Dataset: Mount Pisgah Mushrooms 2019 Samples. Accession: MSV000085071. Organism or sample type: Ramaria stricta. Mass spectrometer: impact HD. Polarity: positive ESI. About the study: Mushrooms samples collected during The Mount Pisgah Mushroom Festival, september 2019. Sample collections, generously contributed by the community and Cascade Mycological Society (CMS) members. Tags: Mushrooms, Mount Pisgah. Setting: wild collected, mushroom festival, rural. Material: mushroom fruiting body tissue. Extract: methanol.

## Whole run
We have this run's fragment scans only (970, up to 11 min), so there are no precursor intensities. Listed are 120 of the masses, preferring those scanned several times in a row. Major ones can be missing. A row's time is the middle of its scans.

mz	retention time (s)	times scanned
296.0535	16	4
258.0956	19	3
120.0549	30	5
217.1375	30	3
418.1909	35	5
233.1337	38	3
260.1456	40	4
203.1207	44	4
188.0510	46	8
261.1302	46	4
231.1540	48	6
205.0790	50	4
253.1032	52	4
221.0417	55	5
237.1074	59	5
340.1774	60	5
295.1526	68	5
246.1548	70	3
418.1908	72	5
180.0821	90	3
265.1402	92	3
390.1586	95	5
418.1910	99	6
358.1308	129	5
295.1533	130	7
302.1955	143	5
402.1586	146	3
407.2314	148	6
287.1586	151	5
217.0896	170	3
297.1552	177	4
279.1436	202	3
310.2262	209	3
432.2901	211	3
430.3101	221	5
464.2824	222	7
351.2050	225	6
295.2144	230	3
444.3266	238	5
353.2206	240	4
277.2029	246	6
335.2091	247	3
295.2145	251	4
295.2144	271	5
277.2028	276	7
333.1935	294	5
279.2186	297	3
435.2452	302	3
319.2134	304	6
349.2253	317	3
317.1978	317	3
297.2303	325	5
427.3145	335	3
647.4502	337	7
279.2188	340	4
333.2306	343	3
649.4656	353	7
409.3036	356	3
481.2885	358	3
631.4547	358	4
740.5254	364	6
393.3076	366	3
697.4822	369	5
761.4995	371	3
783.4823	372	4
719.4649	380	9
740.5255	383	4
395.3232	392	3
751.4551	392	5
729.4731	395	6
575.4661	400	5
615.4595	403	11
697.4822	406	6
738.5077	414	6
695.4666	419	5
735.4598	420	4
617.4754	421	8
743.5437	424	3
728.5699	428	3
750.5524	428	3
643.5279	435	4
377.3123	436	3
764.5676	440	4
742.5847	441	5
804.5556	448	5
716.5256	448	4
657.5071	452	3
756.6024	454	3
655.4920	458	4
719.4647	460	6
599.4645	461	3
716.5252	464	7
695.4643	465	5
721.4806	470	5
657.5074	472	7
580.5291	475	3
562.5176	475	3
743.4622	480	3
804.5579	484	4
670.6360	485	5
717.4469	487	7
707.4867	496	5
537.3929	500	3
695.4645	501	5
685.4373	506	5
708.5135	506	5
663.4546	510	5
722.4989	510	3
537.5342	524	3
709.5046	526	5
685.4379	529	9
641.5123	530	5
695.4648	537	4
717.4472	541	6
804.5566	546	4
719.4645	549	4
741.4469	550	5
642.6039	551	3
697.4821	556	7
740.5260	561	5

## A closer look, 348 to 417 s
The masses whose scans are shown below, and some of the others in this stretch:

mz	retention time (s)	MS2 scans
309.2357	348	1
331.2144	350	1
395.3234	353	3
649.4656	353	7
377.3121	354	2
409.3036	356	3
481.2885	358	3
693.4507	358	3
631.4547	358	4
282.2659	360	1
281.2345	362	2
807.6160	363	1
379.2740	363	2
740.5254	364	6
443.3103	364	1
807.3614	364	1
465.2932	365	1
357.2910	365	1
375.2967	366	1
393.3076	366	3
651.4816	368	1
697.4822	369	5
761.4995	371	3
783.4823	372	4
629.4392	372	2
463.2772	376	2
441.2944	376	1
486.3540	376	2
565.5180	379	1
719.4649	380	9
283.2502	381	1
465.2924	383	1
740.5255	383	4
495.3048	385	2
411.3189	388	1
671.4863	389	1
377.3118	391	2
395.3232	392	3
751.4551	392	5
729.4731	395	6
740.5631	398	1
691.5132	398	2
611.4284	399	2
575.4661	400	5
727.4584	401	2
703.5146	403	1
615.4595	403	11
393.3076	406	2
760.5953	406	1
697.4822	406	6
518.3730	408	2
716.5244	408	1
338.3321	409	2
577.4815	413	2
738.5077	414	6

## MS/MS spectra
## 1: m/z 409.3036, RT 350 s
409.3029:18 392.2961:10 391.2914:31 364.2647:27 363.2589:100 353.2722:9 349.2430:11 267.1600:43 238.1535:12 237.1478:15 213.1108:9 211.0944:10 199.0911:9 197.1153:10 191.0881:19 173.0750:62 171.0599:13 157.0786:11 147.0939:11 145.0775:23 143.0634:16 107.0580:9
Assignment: Losses from the precursor: H2O to 391.2914. No formula scored well. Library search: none.

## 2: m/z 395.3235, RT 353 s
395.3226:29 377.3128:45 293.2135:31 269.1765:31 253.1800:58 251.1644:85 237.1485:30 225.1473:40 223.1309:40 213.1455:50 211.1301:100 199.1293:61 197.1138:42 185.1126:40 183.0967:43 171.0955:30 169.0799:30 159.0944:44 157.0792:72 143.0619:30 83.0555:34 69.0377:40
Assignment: Losses from the precursor: H2O to 377.3128. No formula scored well. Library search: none.

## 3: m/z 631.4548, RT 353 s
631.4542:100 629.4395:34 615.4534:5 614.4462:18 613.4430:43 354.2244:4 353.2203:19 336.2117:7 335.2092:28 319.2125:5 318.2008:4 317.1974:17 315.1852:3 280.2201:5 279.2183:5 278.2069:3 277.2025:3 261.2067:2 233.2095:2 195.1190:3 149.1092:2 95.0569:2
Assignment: Ion formula probably C36H64NaO7+.

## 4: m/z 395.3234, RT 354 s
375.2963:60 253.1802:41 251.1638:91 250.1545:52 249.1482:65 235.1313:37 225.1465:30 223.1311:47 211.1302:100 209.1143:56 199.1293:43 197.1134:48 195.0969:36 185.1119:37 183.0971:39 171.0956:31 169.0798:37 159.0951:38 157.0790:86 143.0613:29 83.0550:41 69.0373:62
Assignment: No formula scored well. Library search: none.

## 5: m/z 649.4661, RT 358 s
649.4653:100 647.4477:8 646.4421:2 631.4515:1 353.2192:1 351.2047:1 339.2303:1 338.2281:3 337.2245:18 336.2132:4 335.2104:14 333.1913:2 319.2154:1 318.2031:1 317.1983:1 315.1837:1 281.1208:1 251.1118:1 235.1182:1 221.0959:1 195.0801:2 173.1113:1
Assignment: Ranked ion formulas (unconfirmed): C33H65N2O10+, score 0.14. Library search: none.

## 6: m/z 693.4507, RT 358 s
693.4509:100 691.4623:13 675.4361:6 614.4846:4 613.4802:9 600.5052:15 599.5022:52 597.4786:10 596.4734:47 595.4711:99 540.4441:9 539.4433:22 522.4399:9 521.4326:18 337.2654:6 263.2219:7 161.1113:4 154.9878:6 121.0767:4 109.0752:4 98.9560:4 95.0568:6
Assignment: Ion formula probably C39H66O8P+. This scan alone may not settle the call.

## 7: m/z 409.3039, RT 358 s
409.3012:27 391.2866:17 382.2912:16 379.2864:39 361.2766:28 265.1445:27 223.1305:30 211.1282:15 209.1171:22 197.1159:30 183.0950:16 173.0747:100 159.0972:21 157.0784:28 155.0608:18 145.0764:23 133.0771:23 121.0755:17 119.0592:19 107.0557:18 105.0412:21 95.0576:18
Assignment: Losses from the precursor: HCN to 382.2912. Low-mass fragments fit 145.0764 C9H9N2+, 121.0755 C7H9N2+. No formula scored well. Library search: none.

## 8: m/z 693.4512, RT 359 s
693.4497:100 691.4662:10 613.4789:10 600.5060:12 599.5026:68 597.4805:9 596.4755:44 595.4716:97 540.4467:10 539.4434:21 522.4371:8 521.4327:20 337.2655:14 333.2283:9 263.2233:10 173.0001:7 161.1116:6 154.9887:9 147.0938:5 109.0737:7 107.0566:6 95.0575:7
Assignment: Ion formula probably C39H66O8P+. This scan alone may not settle the call.

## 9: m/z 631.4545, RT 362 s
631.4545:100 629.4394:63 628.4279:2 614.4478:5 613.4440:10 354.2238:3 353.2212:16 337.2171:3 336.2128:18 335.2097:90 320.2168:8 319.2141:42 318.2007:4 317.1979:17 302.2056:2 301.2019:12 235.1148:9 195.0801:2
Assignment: Ion formula probably C36H64NaO7+.

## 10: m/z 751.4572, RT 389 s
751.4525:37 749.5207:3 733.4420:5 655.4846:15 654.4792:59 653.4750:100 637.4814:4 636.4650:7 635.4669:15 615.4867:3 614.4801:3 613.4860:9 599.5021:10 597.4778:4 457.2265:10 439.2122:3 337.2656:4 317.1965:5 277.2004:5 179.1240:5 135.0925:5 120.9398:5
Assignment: Ion formula probably C39H69NaO10P+. Another ion of the same compound would help confirm this.
Annotated peaks: 277.2004: C14H29O5+ | 317.1965: C16H29O6+ | 599.5021: C37H68NaO4+ | 653.4750: C39H66NaO6+ | 733.4420: C39H67NaO9P+ | 751.4525: C39H69NaO10P+ (precursor)

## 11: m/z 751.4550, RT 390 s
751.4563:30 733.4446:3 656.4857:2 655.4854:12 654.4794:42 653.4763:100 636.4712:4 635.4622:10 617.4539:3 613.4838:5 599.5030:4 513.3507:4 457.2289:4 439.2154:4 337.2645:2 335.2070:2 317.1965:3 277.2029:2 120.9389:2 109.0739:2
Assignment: Ion formula probably C39H69NaO10P+. Another ion of the same compound would help confirm this.
Annotated peaks: 599.5030: C37H68NaO4+ | 653.4763: C39H66NaO6+ | 751.4563: C39H69NaO10P+ (precursor)

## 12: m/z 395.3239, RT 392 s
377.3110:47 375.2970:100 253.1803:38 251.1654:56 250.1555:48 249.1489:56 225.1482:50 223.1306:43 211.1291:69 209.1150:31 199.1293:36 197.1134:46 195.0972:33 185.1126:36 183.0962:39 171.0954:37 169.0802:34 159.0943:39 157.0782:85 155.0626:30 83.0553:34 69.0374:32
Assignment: Losses from the precursor: H2O to 377.3110. No formula scored well. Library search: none.

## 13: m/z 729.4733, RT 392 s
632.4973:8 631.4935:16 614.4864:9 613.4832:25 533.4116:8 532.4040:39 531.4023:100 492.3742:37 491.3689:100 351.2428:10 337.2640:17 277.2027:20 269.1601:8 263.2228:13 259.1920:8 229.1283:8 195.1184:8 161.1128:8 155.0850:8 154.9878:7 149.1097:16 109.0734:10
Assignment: Losses from the precursor: H3PO4 to 631.4935. Low-mass fragments fit 155.0850 C12H11+. No formula scored well. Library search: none.

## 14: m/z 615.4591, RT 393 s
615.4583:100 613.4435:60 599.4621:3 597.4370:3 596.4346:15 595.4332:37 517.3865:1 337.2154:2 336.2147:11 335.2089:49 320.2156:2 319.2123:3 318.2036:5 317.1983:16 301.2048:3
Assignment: Ranked ion formulas (unconfirmed): C33H63N2O8+, score 0.28. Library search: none.

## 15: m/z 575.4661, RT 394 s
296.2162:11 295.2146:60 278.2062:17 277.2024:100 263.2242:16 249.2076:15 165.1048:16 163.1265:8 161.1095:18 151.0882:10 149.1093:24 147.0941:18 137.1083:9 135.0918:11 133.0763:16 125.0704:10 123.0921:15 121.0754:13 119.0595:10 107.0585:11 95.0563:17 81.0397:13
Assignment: Low-mass fragments fit 135.0918 C8H11N2+, 133.0763 C8H9N2+, 123.0921 C7H11N2+, 121.0754 C7H9N2+. No formula scored well. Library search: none.

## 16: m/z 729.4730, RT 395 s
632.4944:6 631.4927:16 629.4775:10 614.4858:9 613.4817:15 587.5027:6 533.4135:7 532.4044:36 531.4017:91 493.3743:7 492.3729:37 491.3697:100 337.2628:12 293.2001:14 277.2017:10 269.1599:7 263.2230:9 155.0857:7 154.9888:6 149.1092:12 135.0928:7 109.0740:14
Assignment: Ion formula probably C39H70O10P+. Another ion of the same compound would help confirm this.
Annotated peaks: 154.9888: C6H4O3P+ | 155.0857: C12H11+ | 263.2230: C14H31O4+ | 269.1599: C11H25O7+ | 277.2017: C14H29O5+ | 531.4017: C33H55O5+ | 533.4135: C33H58O3P+ | 587.5027: C38H67O4+ | 629.4775: C39H65O6+ | 631.4927: C39H67O6+

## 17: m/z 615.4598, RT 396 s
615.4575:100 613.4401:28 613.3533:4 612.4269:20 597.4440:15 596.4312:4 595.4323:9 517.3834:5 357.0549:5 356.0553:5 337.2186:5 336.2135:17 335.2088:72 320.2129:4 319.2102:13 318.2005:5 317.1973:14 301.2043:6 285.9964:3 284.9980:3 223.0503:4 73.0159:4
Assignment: Ranked ion formulas (unconfirmed): C33H63N2O8+, score 0.24. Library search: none.

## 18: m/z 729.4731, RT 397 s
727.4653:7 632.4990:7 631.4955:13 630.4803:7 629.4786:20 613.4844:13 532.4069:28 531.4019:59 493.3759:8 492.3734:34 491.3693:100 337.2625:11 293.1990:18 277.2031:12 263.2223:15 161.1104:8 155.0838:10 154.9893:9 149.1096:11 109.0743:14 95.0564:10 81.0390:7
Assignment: Ion formula probably C39H70O10P+. Another ion of the same compound would help confirm this.
Annotated peaks: 154.9893: C6H4O3P+ | 155.0838: C5H16O3P+ | 263.2223: C14H31O4+ | 531.4019: C33H55O5+ | 629.4786: C39H65O6+ | 631.4955: C39H67O6+

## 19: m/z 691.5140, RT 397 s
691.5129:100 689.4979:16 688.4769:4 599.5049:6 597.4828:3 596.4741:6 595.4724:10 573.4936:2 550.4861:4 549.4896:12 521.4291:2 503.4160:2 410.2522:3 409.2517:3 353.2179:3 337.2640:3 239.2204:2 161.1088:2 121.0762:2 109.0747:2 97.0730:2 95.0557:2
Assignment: Ion formula probably C39H72NaO8+. This spectrum alone may not be enough to confirm it.

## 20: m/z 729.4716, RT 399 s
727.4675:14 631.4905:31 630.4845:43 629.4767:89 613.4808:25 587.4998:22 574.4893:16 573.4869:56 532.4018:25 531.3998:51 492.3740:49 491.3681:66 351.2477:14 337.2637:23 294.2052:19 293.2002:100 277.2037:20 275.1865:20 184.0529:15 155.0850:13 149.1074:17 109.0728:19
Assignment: Losses from the precursor: H3PO4 to 631.4905. Low-mass fragments fit 155.0850 C12H11+, 149.1074 C9H13N2+. No formula scored well. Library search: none.

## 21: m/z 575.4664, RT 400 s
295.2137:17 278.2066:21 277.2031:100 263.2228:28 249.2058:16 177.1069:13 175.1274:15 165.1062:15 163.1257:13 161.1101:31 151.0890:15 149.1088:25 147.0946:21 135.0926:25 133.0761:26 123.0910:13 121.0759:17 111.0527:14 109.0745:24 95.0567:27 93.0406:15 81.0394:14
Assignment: Low-mass fragments fit 133.0761 C8H9N2+, 123.0910 C7H11N2+, 121.0759 C7H9N2+. No formula scored well. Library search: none.

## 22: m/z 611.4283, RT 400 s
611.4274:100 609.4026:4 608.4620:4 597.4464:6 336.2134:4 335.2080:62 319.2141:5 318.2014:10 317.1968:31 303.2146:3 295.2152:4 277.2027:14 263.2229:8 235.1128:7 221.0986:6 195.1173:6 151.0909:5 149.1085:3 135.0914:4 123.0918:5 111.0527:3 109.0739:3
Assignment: Low-mass fragments fit 135.0914 C8H11N2+, 123.0918 C7H11N2+. No formula scored well. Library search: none.

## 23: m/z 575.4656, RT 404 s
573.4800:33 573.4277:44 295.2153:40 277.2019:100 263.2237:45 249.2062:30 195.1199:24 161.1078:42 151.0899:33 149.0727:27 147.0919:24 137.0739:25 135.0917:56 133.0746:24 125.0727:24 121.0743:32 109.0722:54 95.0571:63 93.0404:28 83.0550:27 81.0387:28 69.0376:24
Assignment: Low-mass fragments fit 147.0919 C9H11N2+, 135.0917 C8H11N2+. No formula scored well. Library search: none.

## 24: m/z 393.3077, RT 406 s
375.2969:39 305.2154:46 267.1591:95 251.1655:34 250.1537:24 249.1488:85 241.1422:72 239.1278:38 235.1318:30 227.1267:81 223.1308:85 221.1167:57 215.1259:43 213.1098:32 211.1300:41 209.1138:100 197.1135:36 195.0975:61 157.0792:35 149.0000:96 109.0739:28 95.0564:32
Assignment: Losses from the precursor: H2O to 375.2969. No formula scored well. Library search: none.

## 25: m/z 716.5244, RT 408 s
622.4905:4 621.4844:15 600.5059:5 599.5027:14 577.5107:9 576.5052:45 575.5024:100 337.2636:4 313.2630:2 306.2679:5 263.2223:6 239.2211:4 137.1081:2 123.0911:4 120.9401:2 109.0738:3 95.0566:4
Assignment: Fragments are those of a phosphatidylethanolamine. Mass fits PE 34:2, C39H74NO8P, as [M+H]+.
Annotated peaks: 263.2223: C14H31O4+ | 575.5024: C37H67O4+ | 621.4844: C34H70O7P+

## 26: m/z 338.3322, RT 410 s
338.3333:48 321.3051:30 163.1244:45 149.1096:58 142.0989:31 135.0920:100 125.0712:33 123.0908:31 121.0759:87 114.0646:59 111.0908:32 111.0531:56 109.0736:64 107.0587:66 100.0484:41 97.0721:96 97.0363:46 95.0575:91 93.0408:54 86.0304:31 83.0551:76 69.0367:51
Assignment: Losses from the precursor: NH3 to 321.3051. Low-mass fragments fit 135.0920 C8H11N2+, 125.0712 C6H9N2O+, 123.0908 C7H11N2+, 121.0759 C7H9N2+. No formula scored well. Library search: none.

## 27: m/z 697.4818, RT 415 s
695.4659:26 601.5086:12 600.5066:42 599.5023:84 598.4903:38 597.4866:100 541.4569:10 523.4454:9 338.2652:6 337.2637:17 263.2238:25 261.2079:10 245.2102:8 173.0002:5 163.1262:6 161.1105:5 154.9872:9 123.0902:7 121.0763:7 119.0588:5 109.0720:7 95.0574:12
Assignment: Likely formula C39H69O8P ([M+H]+, ion C39H70O8P+).
Annotated peaks: 173.0002: C6H6O4P+ | 245.2102: C14H29O3+ | 597.4866: C39H65O4+ | 599.5023: C39H67O4+

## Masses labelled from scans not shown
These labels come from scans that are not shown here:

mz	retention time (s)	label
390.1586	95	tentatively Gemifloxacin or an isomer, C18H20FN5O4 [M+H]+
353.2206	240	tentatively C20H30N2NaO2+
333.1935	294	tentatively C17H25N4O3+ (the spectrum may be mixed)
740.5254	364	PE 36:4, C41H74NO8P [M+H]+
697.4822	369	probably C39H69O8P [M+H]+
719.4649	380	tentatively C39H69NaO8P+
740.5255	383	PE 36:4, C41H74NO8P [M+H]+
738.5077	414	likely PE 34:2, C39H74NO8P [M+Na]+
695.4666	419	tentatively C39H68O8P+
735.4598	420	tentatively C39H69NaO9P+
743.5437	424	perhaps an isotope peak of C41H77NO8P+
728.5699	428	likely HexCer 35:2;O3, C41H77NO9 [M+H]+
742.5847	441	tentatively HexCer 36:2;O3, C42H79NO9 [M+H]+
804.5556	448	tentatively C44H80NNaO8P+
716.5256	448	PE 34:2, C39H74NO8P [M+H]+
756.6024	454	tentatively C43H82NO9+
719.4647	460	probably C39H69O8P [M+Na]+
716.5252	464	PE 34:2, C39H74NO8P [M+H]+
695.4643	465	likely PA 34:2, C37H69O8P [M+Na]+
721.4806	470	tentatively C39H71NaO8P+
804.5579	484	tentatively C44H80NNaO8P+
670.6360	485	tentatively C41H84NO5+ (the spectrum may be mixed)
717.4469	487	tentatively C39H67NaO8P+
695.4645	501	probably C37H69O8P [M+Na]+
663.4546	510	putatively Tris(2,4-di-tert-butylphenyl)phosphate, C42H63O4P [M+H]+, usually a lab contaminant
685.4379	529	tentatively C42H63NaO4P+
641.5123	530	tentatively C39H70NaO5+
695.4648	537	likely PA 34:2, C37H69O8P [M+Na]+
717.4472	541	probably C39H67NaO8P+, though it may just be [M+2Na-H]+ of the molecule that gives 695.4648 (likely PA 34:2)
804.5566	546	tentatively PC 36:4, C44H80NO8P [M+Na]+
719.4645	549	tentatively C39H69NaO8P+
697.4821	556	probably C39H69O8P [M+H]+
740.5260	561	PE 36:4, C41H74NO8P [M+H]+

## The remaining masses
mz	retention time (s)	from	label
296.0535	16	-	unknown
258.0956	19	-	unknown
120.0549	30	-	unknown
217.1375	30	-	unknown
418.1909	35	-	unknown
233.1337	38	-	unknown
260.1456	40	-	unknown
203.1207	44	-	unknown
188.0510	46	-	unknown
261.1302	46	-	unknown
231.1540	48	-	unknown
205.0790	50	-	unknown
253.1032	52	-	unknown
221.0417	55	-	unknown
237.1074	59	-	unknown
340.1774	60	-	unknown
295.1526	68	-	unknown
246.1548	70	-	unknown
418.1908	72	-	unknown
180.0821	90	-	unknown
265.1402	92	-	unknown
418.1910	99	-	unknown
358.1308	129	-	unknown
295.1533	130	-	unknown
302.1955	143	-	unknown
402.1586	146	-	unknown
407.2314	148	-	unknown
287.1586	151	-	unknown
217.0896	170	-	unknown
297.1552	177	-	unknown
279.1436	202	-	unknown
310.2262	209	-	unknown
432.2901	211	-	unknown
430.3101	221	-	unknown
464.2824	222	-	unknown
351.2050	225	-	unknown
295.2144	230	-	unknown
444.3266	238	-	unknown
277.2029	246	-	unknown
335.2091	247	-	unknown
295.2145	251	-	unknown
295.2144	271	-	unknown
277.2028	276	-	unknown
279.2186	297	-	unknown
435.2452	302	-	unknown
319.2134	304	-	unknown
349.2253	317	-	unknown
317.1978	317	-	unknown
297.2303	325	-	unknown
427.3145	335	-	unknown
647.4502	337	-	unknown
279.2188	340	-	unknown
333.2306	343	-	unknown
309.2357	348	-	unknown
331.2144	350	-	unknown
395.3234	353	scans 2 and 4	unknown
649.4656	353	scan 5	unknown
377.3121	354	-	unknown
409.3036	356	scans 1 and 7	unknown
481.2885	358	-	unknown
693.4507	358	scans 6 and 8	tentatively C39H66O8P+
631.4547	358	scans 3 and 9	tentatively C36H64NaO7+
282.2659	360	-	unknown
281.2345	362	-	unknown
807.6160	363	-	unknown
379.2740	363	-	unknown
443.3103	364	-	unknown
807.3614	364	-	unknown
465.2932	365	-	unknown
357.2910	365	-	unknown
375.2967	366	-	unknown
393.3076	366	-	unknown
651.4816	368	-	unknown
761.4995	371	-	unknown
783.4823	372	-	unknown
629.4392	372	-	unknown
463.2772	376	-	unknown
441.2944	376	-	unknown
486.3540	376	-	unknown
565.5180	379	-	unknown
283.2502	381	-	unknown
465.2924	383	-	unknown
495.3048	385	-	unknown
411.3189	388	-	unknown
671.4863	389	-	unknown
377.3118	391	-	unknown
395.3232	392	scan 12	unknown
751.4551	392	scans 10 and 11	tentatively C39H69NaO10P+
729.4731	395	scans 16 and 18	tentatively C39H70O10P+
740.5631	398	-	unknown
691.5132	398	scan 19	tentatively C39H72NaO8+
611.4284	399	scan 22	unknown
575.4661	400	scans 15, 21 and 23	unknown
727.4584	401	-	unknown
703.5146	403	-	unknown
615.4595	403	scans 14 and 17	unknown
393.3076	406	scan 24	unknown
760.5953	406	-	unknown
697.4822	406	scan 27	probably C39H69O8P [M+H]+
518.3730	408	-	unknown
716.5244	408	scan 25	PE 34:2, C39H74NO8P [M+H]+
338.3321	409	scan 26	unknown
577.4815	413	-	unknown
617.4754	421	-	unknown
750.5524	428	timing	probably [M+Na]+ of the molecule that gives 728.5699 (likely HexCer 35:2;O3)
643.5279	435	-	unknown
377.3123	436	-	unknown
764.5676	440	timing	probably [M+Na]+ of the molecule that gives 742.5847 (tentatively HexCer 36:2;O3)
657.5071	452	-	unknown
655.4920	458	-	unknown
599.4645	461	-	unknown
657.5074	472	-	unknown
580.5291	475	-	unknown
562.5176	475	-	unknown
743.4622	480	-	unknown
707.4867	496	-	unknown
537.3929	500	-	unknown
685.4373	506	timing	probably [M+Na]+ of the molecule that gives 663.4546 (putatively Tris(2,4-di-tert-butylphenyl)phosphate), usually a lab contaminant
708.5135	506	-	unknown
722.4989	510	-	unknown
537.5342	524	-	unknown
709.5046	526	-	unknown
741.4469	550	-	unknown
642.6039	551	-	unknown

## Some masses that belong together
- At 428 s, 2 masses probably come from one molecule, likely HexCer 35:2;O3 (C41H77NO9): 728.5699 [M+H]+ and 750.5524 [M+Na]+.
- At 441 s, 2 masses probably come from one molecule, tentatively HexCer 36:2;O3 (C42H79NO9): 742.5847 [M+H]+ and 764.5676 [M+Na]+.
- At 510 s, 2 masses probably come from one molecule, putatively Tris(2,4-di-tert-butylphenyl)phosphate (C42H63O4P), usually a lab contaminant: 663.4546 [M+H]+ and 685.4373 [M+Na]+.